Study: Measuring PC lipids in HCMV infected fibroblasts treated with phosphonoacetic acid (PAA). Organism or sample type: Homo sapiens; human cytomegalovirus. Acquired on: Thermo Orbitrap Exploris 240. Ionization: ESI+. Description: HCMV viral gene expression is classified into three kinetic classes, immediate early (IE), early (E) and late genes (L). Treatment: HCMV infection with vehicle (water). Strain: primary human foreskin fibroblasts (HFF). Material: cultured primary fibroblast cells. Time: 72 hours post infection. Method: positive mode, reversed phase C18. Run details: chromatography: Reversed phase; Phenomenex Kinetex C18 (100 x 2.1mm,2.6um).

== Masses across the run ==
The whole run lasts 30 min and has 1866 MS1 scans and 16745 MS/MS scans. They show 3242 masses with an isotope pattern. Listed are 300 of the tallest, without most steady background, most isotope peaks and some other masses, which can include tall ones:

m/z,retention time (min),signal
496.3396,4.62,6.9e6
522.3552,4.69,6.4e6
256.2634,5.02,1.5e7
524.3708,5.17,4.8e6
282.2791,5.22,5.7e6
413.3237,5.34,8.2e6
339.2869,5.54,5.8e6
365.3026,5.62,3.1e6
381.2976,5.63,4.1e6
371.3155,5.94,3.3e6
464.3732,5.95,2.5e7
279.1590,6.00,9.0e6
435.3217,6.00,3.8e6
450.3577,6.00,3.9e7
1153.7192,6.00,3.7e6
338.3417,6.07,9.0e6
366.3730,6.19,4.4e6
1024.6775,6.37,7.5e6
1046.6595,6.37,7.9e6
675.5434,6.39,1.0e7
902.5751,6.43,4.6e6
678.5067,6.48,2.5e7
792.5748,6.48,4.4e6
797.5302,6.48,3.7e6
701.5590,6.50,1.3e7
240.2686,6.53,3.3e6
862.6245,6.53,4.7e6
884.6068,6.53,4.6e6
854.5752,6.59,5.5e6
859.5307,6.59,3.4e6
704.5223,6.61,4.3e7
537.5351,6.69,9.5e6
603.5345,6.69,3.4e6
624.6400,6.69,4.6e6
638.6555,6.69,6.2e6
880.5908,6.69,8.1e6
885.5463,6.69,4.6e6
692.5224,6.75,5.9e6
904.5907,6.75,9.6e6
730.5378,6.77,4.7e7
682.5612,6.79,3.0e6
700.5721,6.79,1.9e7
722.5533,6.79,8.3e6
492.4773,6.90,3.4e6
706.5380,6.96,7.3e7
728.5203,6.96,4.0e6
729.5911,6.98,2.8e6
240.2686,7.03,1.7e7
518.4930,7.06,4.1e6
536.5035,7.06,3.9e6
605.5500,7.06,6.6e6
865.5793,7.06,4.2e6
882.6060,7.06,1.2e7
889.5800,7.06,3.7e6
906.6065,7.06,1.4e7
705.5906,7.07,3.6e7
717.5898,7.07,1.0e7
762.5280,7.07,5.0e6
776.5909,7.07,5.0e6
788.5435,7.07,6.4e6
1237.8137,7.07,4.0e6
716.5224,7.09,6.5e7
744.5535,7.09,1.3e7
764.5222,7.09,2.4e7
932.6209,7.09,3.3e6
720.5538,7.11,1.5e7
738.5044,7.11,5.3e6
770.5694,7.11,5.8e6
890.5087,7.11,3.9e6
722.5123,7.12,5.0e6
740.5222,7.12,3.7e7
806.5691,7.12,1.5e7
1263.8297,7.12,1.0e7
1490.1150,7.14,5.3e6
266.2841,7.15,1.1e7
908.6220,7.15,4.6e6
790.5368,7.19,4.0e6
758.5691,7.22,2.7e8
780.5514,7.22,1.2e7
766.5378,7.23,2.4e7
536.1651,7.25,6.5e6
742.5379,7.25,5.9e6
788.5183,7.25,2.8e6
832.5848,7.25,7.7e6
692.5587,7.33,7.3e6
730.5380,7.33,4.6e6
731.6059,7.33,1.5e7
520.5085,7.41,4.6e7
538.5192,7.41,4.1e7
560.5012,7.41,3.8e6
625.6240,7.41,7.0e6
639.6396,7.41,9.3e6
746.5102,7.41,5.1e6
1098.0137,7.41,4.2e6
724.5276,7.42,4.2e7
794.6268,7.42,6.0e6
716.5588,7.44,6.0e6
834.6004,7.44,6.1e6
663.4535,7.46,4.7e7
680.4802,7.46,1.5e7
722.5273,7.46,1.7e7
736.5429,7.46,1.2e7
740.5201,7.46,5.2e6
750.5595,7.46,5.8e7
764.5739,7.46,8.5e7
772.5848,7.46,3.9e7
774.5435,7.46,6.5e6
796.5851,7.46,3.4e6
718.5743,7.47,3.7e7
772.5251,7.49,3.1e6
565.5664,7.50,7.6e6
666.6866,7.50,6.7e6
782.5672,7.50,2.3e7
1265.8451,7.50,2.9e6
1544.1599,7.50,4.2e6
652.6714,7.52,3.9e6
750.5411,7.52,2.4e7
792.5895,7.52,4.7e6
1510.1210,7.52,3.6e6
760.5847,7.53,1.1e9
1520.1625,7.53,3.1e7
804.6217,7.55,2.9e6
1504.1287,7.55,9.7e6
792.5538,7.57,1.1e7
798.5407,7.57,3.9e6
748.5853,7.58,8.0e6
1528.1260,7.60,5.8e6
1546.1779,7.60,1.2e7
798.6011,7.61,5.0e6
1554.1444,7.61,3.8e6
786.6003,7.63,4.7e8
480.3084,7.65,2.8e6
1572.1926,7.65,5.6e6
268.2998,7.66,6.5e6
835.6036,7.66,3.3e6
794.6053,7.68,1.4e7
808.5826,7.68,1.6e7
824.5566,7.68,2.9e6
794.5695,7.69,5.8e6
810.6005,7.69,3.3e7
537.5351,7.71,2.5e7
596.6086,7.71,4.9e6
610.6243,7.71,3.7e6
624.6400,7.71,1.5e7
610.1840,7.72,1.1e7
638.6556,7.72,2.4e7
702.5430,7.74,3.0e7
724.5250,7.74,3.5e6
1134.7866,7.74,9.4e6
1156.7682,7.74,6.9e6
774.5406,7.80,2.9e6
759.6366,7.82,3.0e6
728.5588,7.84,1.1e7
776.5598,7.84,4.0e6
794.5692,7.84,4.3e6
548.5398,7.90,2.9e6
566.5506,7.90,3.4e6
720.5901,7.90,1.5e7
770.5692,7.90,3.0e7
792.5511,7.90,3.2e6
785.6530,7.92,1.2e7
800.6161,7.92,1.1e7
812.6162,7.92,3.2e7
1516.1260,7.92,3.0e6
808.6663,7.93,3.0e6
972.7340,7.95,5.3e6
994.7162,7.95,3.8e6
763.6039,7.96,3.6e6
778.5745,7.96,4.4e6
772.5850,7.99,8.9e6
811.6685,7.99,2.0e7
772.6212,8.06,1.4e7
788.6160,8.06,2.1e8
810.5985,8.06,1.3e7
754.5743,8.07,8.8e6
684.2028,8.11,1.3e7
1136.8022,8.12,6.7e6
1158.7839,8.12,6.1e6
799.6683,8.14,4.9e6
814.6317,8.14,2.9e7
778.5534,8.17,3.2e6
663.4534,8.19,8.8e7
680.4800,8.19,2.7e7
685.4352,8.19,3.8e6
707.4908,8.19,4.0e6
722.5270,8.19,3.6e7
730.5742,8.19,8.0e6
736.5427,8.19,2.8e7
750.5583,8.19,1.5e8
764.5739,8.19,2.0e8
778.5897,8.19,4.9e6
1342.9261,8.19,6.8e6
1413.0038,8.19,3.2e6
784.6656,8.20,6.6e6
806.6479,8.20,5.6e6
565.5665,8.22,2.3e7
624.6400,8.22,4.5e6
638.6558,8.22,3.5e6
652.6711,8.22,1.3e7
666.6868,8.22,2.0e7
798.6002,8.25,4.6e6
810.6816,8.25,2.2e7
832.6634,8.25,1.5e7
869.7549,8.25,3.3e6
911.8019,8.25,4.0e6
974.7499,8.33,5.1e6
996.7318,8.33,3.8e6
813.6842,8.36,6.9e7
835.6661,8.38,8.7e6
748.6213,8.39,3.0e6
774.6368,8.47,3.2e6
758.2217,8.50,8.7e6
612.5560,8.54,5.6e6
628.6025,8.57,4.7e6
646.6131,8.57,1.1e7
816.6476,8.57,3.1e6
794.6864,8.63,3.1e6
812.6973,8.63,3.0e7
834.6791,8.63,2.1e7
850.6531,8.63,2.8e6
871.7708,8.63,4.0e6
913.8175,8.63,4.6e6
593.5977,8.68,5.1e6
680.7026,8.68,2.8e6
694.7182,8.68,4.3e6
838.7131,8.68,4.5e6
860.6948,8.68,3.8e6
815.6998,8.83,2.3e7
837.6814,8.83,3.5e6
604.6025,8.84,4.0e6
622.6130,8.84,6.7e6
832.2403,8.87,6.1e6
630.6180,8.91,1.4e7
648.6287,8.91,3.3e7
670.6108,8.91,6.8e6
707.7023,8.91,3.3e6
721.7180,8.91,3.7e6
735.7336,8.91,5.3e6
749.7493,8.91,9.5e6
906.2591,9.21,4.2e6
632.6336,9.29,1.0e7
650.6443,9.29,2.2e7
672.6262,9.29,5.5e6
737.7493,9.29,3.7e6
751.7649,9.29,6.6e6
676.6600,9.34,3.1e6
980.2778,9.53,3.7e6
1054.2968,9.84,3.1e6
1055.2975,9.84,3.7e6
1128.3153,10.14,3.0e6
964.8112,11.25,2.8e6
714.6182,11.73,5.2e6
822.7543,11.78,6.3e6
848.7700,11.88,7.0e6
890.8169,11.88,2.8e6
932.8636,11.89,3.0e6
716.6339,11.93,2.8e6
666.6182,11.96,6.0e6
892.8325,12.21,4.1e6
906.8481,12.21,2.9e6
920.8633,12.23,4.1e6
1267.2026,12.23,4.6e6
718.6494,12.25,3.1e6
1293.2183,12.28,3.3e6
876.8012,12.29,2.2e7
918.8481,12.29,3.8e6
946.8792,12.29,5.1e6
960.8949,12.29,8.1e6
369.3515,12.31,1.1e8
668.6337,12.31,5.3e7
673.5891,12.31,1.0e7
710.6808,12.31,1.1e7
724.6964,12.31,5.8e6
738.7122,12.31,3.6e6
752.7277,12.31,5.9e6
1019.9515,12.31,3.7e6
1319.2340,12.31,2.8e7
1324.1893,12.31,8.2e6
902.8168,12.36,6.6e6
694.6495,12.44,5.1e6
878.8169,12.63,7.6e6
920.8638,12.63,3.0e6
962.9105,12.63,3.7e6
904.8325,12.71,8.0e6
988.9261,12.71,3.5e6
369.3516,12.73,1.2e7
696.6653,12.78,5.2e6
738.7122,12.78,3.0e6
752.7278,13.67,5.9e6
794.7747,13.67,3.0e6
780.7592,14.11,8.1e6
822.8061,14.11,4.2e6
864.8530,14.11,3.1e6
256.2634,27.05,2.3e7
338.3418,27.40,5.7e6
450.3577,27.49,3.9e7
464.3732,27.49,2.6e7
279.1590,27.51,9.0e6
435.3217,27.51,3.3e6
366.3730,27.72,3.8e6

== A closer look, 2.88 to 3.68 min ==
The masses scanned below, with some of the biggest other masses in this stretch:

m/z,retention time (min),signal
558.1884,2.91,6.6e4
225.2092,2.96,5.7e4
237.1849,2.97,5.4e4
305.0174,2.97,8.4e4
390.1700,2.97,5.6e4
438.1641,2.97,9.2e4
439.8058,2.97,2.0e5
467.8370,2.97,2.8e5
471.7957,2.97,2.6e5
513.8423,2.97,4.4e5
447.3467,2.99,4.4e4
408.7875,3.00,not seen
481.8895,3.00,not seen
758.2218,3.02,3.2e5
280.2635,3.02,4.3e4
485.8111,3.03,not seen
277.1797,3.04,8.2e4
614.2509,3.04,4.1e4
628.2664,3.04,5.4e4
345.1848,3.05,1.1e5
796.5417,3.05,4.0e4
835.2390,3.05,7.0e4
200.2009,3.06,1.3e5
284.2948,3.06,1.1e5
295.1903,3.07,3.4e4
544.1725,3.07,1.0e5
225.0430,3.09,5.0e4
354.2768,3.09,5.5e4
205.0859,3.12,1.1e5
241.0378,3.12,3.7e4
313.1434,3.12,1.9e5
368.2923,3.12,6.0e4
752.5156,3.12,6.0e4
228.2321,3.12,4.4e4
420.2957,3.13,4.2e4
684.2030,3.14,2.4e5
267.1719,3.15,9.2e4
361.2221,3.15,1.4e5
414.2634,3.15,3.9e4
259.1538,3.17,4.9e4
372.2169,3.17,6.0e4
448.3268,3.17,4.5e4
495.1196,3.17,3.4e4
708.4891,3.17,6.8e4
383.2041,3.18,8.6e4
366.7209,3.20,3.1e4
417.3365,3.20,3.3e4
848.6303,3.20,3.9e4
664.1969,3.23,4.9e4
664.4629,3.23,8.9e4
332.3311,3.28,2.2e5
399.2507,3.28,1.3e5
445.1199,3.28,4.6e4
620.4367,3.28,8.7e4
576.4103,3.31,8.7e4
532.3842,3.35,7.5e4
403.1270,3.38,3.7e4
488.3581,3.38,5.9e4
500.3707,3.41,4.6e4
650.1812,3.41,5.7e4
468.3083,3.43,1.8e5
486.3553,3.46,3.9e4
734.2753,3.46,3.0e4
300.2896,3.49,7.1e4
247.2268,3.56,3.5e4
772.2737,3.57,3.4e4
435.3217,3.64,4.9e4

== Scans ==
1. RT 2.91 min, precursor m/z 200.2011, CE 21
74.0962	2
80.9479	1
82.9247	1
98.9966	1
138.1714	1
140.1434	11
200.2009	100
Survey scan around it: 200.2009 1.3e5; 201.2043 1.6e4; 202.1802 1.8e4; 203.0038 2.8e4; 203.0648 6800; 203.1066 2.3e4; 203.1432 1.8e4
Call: Composition C12H26NO+; not identified further. (p = 0.91).
Peaks: 200.2009 C12H26NO+ precursor; 140.1434 C9H18N+ loss of C3H8O; 74.0962 C4H12N+

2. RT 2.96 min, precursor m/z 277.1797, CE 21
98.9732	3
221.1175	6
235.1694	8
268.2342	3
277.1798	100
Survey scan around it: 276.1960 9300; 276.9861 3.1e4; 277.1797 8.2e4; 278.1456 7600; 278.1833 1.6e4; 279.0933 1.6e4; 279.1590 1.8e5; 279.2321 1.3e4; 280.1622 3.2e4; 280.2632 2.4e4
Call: Composition C17H25O3+; not identified further. (p = 0.95).
Peaks: 277.1798 C17H25O3+ precursor; 235.1694 C15H23O2+ loss of C2H2O; 221.1175 C13H17O3+ loss of C4H8
Possible structures for C17H24O3 [M+H]+ (probability): 7% COc1c2c(cc3c1OC(C)(C)CC3)OC(C)(C)CC2; 4% COc1cc(CC=C(C)C)c(O)c2c1CCC(C)(C)O2; 89% other

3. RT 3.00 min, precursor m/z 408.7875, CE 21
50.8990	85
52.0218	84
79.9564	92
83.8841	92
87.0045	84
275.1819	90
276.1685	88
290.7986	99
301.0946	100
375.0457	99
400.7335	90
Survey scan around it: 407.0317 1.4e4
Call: Reads as inorganic or metal-containing ion. A better scan would help confirm this. (p = 0.78)

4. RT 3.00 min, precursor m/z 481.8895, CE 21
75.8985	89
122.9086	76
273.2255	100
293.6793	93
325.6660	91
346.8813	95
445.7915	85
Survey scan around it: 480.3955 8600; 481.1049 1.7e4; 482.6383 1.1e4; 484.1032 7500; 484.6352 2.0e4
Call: Reads as inorganic or metal-containing ion. (p = 0.65)

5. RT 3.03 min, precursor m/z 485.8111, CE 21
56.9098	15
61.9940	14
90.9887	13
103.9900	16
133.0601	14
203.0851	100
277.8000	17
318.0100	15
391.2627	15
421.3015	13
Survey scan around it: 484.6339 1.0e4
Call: Reads as inorganic or metal-containing ion. A better scan would help confirm this. (p = 0.78)

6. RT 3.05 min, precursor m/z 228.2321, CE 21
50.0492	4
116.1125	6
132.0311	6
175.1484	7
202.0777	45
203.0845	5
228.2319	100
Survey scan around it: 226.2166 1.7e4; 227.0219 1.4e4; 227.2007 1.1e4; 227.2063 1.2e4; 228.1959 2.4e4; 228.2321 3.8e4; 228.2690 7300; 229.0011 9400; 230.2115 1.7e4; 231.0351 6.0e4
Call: Best ion formula, uncertain: C14H30NO+. A better scan would help confirm this.

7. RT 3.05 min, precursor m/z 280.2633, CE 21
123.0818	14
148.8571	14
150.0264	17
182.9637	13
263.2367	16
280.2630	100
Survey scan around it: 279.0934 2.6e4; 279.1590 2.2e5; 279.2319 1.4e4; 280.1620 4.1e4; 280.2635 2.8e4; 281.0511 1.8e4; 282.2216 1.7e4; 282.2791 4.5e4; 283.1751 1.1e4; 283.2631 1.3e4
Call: Best ion formula, uncertain: C18H34NO+. The spectrum may be mixed.

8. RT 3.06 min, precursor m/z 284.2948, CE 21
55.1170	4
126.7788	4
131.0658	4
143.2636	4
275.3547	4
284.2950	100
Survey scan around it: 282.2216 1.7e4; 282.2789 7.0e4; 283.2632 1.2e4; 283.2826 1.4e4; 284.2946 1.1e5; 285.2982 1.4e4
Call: Composition C18H38NO+; not identified further. A better scan would help confirm this.

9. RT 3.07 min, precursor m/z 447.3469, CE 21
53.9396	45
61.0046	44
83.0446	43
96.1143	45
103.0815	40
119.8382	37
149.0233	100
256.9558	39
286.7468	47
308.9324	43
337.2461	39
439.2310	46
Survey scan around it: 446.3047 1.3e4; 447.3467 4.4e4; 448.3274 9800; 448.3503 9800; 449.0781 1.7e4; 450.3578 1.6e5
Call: Best ion formula, uncertain: C28H47O4+. Much of the strong signal is not assigned to this ion.

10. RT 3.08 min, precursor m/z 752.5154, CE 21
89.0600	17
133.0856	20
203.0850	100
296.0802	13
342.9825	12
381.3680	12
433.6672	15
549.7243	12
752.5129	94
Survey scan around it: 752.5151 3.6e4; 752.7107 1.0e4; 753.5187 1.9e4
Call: Formula: undetermined. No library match.

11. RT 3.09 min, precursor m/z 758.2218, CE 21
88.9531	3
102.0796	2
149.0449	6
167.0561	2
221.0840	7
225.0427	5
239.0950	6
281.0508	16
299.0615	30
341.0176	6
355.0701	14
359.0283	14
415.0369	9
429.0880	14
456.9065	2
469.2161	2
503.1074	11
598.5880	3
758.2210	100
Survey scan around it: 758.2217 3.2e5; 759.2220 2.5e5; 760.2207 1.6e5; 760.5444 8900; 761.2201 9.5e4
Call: Formula: undetermined. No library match.

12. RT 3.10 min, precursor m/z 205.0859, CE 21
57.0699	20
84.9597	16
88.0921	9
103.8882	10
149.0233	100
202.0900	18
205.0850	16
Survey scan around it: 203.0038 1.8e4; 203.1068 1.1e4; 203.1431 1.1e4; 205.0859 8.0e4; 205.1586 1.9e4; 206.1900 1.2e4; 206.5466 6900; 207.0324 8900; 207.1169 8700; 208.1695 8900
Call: Composition C12H13O3+; not identified further. (p = 0.99).
Peaks: 205.0850 C12H13O3+ precursor; 149.0233 C8H5O3+ loss of C4H8; 57.0699 C4H9+

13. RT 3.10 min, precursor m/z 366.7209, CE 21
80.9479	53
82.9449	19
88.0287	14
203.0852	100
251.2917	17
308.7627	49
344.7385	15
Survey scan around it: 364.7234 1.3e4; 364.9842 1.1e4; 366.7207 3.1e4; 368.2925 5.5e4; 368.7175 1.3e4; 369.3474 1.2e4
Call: Reads as inorganic or metal-containing ion. A better scan would help confirm this. (p = 0.78)

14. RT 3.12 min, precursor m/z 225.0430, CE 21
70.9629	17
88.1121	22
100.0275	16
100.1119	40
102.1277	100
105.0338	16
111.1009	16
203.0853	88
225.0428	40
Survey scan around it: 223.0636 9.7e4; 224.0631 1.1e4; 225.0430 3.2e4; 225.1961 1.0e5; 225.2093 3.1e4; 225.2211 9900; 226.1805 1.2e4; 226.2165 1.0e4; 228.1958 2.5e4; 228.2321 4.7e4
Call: Formula: undetermined. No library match. The spectrum may be mixed.

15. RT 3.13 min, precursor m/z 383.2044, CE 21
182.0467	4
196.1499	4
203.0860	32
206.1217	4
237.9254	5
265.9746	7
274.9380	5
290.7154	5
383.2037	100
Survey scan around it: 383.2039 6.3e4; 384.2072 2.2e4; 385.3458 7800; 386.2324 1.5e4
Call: Best ion formula, uncertain: C18H32NaO7+. A better scan would help confirm this.

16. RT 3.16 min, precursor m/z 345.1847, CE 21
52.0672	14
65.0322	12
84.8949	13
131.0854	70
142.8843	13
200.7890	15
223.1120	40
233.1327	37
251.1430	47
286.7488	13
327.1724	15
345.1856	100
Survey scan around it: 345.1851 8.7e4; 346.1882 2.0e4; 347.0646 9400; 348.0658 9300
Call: Best ion formula, uncertain: C24H25O2+. (p = 0.76).
Peaks: 345.1856 C24H25O2+ precursor; 251.1430 C18H19O+ loss of C6H6O; 233.1327 C18H17+; 223.1120 C16H15O+; 131.0854 C10H11+

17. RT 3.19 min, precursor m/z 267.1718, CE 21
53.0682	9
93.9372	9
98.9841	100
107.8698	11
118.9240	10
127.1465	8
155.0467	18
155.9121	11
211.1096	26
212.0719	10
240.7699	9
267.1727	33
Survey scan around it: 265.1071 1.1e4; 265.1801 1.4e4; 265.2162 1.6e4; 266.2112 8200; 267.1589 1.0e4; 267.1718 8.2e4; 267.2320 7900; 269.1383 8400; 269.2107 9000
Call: Likely Tributyl phosphate, CCCCOP(=O)(OCCCC)OCCCC (C12H27O4P, [M+H]+). (p = 0.71). Class: Organic phosphoric acids and derivatives. A better scan would help confirm this.
Peaks: 267.1727 C12H28O4P+ precursor; 211.1096 C8H20O4P+ (*OP(=O)(OCCCC)OCCCC); 155.0467 C4H12O4P+; 98.9841 H4O4P+
Possible structures for C12H27O4P [M+H]+ (probability): 71% Tributyl phosphate, CCCCOP(=O)(OCCCC)OCCCC; 12% Triisobutyl phosphate, CC(C)COP(=O)(OCC(C)C)OCC(C)C; 17% other

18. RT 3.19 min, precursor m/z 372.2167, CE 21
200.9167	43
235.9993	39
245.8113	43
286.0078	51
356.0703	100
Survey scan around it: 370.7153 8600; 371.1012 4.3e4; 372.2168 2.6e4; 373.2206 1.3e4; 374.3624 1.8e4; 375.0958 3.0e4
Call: Best ion formula, uncertain: C22H30NO4+. Much of the strong signal is not assigned to this ion.

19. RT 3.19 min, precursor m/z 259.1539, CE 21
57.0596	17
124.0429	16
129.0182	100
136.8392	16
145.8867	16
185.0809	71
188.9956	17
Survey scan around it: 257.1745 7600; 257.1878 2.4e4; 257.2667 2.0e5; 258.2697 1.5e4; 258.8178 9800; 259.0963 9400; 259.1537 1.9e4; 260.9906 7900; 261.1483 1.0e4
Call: Composition C13H23O5+; not identified further. May be an in-source fragment. (p = 0.95).
Peaks: 185.0809 C9H13O4+ loss of C4H10O; 129.0182 C5H5O4+

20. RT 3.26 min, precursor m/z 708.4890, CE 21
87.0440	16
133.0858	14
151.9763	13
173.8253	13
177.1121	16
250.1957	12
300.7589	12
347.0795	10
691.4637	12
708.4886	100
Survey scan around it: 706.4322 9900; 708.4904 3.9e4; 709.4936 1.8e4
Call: Composition C36H70NO12+; not identified further. A better scan would help confirm this.

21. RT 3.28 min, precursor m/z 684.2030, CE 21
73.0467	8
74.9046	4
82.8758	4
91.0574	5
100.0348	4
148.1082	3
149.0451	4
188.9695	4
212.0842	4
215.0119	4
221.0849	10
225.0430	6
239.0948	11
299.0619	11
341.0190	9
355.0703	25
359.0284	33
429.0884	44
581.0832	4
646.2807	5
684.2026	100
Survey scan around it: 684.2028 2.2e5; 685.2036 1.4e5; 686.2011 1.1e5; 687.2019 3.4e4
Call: Reads as siloxane background ion. (p = 0.95)

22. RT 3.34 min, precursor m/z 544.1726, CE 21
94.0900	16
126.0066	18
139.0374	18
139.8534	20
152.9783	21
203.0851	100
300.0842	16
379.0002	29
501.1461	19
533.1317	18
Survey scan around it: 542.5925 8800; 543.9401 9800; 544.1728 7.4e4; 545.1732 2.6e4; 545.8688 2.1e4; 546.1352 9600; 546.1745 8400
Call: Ranked ion formulas (unconfirmed): C24H31N3NaO8S+ 0.28. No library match.

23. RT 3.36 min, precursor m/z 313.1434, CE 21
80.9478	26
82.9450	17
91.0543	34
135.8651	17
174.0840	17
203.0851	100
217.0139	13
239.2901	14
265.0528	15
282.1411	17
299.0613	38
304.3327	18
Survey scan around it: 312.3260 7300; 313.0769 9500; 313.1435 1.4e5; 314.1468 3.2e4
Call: Best ion formula, uncertain: C19H21O4+. Much of the strong signal is not assigned to this ion.

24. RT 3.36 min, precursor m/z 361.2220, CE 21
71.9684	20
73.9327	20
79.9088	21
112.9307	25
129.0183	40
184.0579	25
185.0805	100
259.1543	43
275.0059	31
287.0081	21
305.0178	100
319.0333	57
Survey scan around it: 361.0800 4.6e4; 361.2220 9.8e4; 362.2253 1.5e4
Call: Tributyl citrate, CCCCOC(=O)CC(O)(CC(=O)OCCCC)C(=O)OCCCC or a close isomer (C18H32O7, [M+H]+). Much of the strong signal is not assigned to this ion.

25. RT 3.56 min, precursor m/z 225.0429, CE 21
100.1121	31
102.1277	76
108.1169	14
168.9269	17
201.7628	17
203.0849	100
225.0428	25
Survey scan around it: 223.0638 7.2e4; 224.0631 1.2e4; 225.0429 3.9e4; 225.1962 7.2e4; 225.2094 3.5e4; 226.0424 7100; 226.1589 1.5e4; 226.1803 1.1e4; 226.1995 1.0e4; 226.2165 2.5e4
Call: Formula: undetermined. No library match. The spectrum may be mixed.

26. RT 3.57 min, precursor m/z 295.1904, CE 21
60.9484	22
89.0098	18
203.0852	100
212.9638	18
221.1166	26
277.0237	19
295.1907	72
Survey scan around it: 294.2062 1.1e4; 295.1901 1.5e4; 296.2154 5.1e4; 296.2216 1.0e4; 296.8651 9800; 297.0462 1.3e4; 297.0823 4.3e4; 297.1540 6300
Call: Best ion formula, uncertain: C17H27O4+. Another ion of the same compound would help confirm this. Much of the strong signal is not assigned to this ion.

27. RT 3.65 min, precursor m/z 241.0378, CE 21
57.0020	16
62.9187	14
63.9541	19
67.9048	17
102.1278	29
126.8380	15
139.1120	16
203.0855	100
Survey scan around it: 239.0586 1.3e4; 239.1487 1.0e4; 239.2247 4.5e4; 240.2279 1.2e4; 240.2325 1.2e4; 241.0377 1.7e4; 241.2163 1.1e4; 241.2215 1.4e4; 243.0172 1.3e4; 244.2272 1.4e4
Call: Formula: undetermined. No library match. The spectrum may be mixed.

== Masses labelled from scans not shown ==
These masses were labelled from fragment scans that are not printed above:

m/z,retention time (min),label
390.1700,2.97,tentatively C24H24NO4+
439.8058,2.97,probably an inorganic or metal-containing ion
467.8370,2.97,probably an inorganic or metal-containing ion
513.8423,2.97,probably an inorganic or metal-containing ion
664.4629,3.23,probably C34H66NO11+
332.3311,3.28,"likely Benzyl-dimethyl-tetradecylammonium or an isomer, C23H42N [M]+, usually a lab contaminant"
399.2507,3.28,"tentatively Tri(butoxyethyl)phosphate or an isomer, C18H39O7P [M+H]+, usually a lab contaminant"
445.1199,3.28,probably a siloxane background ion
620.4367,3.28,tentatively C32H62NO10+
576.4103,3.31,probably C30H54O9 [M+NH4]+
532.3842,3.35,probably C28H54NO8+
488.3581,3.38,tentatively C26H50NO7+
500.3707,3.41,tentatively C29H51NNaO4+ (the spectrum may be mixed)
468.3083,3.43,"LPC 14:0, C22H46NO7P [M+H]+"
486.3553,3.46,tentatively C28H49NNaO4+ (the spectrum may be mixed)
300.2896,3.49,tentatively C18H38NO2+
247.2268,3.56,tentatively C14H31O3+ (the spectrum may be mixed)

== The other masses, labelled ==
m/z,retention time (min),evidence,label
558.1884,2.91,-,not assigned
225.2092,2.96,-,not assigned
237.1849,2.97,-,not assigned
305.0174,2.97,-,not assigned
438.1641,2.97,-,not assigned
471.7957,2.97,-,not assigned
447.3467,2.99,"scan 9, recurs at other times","tentatively C28H47O4+ (the spectrum may be mixed) (perhaps background, or a peak's tail)"
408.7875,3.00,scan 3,"probably an inorganic or metal-containing ion (not in the survey scan, so doubtful)"
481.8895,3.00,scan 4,"probably an inorganic or metal-containing ion (not in the survey scan, so doubtful)"
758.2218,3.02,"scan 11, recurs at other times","not assigned (perhaps background, or a peak's tail)"
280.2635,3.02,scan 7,tentatively C18H34NO+ (the spectrum may be mixed)
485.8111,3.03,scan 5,"probably an inorganic or metal-containing ion (not in the survey scan, so doubtful)"
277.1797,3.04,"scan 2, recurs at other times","C17H25O3+ (perhaps background, or a peak's tail)"
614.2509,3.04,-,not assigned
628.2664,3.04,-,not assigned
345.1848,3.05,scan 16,tentatively C24H25O2+
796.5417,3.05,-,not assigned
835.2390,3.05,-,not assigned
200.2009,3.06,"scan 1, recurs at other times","C12H26NO+ (perhaps background, or a peak's tail)"
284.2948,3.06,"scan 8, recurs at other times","probably C18H38NO+ (perhaps background, or a peak's tail)"
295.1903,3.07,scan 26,tentatively C17H27O4+ (the spectrum may be mixed)
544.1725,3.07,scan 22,not assigned
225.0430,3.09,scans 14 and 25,not assigned
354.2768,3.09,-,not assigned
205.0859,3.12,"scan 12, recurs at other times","C12H13O3+ (perhaps background, or a peak's tail)"
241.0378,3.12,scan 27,not assigned
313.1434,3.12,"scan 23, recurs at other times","tentatively C19H21O4+ (the spectrum may be mixed) (perhaps background, or a peak's tail)"
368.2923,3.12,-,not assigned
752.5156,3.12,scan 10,not assigned
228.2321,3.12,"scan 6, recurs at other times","tentatively C14H30NO+ (perhaps background, or a peak's tail)"
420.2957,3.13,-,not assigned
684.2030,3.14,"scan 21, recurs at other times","probably a siloxane background ion (perhaps background, or a peak's tail)"
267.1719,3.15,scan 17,"likely Tributyl phosphate, C12H27O4P [M+H]+, usually a lab contaminant"
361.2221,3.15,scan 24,"likely Tributyl citrate or an isomer, C18H32O7 [M+H]+ (the spectrum may be mixed), usually a lab contaminant"
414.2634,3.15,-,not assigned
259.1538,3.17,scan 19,probably C13H23O5+
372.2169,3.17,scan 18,tentatively C22H30NO4+ (the spectrum may be mixed)
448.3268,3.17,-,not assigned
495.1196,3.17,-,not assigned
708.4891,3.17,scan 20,probably C36H70NO12+
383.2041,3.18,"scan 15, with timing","probably [M+Na]+ of the molecule that gives 361.2221 (likely Tributyl citrate or an isomer), usually a lab contaminant"
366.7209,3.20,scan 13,probably an inorganic or metal-containing ion
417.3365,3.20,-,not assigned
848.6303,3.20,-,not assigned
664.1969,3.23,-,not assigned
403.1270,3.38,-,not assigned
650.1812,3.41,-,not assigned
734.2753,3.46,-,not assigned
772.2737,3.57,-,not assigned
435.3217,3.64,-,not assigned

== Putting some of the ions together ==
- At 3.15 min, 2 masses probably come from one molecule, likely Tributyl citrate or an isomer (C18H32O7), usually a lab contaminant: 361.2221 [M+H]+ and 383.2041 [M+Na]+.